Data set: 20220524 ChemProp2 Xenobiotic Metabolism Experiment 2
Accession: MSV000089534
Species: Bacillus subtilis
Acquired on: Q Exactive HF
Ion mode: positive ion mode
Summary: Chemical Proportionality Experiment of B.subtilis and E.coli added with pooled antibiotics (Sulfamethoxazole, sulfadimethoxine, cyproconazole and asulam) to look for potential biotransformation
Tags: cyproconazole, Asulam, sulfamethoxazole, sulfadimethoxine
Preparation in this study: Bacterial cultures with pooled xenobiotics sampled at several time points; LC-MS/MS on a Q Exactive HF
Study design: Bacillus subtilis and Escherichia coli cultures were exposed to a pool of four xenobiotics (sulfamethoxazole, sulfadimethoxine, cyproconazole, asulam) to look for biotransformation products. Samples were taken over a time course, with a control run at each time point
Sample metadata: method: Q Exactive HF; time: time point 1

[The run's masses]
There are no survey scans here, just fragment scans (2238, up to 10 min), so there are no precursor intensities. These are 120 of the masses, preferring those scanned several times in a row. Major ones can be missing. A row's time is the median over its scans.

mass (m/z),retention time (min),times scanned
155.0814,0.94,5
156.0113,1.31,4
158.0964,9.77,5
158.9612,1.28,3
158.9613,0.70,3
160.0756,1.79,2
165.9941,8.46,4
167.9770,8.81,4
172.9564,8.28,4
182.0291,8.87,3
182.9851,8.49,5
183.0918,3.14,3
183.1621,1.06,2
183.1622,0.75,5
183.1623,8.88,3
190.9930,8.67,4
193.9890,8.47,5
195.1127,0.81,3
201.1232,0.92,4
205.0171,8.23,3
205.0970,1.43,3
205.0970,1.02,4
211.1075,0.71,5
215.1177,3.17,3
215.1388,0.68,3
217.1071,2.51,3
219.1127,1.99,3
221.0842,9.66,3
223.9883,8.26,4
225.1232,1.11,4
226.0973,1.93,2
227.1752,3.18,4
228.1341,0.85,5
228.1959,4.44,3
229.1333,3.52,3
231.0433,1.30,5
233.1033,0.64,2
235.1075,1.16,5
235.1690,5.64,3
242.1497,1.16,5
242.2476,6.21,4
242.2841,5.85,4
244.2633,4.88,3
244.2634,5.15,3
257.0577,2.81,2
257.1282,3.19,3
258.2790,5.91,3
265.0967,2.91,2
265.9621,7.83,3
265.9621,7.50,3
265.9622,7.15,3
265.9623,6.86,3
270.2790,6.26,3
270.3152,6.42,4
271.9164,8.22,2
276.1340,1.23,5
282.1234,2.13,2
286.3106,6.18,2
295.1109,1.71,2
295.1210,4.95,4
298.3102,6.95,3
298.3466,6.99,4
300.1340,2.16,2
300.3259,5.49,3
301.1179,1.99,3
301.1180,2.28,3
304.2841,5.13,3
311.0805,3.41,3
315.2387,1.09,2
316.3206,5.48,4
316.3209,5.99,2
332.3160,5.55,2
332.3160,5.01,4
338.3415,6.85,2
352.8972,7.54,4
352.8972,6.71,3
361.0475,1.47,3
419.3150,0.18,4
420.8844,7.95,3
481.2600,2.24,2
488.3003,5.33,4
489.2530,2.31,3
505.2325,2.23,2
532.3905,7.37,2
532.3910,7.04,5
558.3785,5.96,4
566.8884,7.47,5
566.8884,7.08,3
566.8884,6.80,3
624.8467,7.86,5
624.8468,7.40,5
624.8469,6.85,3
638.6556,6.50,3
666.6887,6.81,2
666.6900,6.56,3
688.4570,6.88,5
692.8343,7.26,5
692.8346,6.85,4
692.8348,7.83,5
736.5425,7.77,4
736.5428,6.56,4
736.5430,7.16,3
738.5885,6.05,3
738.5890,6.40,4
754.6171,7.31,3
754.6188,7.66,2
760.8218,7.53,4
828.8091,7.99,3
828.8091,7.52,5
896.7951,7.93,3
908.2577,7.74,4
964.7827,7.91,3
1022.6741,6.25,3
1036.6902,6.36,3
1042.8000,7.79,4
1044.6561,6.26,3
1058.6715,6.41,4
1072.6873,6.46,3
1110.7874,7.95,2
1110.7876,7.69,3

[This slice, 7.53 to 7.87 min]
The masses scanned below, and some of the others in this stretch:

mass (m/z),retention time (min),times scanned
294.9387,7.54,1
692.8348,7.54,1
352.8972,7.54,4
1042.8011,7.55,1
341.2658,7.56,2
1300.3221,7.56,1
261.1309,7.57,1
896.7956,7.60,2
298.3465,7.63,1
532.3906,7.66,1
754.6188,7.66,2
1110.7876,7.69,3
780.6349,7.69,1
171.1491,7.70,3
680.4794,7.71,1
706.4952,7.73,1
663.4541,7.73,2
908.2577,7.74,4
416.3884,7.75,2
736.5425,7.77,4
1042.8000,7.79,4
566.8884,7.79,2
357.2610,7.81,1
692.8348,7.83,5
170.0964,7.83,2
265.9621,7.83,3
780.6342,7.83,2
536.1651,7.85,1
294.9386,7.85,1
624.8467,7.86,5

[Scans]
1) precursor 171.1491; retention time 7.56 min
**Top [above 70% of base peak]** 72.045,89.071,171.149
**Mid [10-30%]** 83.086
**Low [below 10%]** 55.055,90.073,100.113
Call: Ion C9H19N2O+, likely [M+H]+ of C9H18N2O; structure open.
Peak assignments: 55.055 C4H7+ | 72.045 C3H6NO+ loss of C6H13N | 83.086 C6H11+ loss of C3H8N2O | 89.071 C3H9N2O+ loss of C6H10 | 100.113 C6H14N+ loss of C3H5NO | 171.149 precursor
Structure candidates for C9H18N2O [M+H]+, most likely first: 3-Cyclohexyl-1,1-dimethylurea, CN(C)C(=O)NC1CCCCC1 (28%) | something else (72%)

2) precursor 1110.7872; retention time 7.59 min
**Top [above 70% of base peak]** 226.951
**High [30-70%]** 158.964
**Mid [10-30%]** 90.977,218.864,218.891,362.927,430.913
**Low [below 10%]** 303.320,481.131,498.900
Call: Likely salt cluster ion.

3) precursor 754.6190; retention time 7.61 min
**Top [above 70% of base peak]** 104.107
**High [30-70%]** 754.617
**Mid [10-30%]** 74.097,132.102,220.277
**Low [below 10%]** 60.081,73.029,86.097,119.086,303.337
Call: Ion formula probably C44H84NO8+.
Peak assignments: 60.081 C3H10N+ | 73.029 C3H5O2+ | 74.097 C4H12N+ | 86.097 C5H12N+ | 104.107 C5H14NO+ | 119.086 C9H11+ | 132.102 C6H14NO2+ | 754.617 precursor

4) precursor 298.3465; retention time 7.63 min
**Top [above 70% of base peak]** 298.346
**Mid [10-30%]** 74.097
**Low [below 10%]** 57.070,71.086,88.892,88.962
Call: Composition C20H44N+; not identified further. Class: Organonitrogen compounds.
Peak assignments: 57.070 C4H9+ | 71.086 C5H11+ | 74.097 C4H12N+ | 298.346 precursor

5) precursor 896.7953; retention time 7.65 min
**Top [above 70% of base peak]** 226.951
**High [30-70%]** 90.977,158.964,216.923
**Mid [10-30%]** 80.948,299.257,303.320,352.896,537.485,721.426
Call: Probably not a sample metabolite as such: salt cluster ion, C12H12O24ClNa14+.

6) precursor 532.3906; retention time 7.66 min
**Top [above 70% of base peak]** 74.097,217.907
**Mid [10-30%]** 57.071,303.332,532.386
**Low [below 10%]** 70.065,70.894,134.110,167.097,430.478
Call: Low-mass fragments fit 74.097 C4H12N+, 70.065 C4H8N+.

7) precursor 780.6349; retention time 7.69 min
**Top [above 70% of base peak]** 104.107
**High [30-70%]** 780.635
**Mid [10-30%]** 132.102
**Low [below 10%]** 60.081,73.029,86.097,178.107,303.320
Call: Ion C46H86NO8+, likely [M]+ of C46H86NO8; structure open. Class: Glycerolipids.
Peak assignments: 60.081 C3H10N+ | 73.029 C3H5O2+ | 86.097 C5H12N+ | 104.107 C5H14NO+ | 132.102 C6H14NO2+ | 780.635 precursor

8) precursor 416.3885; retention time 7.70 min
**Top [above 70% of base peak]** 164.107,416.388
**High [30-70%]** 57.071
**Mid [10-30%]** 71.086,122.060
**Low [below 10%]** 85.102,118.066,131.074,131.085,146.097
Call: Ion C28H50NO+, likely [M+H]+ of C28H49NO; structure open.
Peak assignments: 57.071 C4H9+ | 71.086 C5H11+ | 85.102 C6H13+ | 118.066 C8H8N+ | 122.060 C7H8NO+ | 131.085 C10H11+ | 146.097 C10H12N+ | 164.107 C10H14NO+ | 416.388 precursor

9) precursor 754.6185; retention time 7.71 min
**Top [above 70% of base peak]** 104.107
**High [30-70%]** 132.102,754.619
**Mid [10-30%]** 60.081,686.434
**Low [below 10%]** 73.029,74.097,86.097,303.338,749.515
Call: Ion formula probably C44H84NO8+.
Peak assignments: 60.081 C3H10N+ | 73.029 C3H5O2+ | 74.097 C4H12N+ | 86.097 C5H12N+ | 104.107 C5H14NO+ | 132.102 C6H14NO2+ | 754.619 precursor

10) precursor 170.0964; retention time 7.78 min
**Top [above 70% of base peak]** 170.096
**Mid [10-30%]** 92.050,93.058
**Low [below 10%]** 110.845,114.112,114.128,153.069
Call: Composition C12H12N+; not identified further. Class: Benzene and substituted derivatives.
Peak assignments: 92.050 C6H6N+ loss of C6H6 | 93.058 C6H7N+• | 153.069 C12H9+ loss of NH3 | 170.096 precursor

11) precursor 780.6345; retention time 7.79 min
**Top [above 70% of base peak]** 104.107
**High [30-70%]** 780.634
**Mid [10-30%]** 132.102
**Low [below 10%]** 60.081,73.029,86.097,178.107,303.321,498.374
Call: Ion C46H86NO8+, likely [M]+ of C46H86NO8; structure open. Class: Glycerolipids.
Peak assignments: 60.081 C3H10N+ | 73.029 C3H5O2+ | 86.097 C5H12N+ | 104.107 C5H14NO+ | 132.102 C6H14NO2+ | 178.107 C7H16NO4+ | 780.634 precursor

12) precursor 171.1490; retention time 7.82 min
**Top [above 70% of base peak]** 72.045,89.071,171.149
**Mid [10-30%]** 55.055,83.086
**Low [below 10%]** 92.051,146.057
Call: Ion C9H19N2O+, likely [M+H]+ of C9H18N2O; structure open.
Peak assignments: 55.055 C4H7+ | 72.045 C3H6NO+ loss of C6H13N | 83.086 C6H11+ loss of C3H8N2O | 89.071 C3H9N2O+ loss of C6H10 | 171.149 precursor
Structure candidates for C9H18N2O [M+H]+, most likely first: 3-Cyclohexyl-1,1-dimethylurea, CN(C)C(=O)NC1CCCCC1 (28%) | something else (72%)

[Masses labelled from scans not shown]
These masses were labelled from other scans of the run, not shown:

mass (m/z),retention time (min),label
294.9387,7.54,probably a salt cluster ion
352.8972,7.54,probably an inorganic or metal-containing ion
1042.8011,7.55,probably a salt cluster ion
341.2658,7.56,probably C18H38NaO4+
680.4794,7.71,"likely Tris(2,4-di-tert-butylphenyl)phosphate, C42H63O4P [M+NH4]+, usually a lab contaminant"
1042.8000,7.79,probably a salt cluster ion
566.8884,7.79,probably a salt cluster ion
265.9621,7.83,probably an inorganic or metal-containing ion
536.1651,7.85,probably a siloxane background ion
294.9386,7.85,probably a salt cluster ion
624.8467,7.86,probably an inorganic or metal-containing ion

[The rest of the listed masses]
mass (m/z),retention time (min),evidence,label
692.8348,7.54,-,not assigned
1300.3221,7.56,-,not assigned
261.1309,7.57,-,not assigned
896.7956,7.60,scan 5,probably a salt cluster ion
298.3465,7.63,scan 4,C20H44N+
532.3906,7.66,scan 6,not assigned
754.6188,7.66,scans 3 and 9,tentatively C44H84NO8+
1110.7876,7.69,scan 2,probably a salt cluster ion
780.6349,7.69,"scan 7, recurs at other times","probably C46H86NO8 [M]+ (perhaps background, or a peak's tail)"
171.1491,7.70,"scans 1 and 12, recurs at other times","probably C9H18N2O [M+H]+ (perhaps background, or a peak's tail)"
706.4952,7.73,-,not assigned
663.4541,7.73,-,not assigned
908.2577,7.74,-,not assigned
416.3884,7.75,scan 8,probably C28H49NO [M+H]+
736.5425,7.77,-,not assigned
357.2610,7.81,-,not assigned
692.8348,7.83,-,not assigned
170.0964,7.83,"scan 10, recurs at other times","C12H12N+ (perhaps background, or a peak's tail)"
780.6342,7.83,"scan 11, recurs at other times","probably C46H86NO8 [M]+ (perhaps background, or a peak's tail)"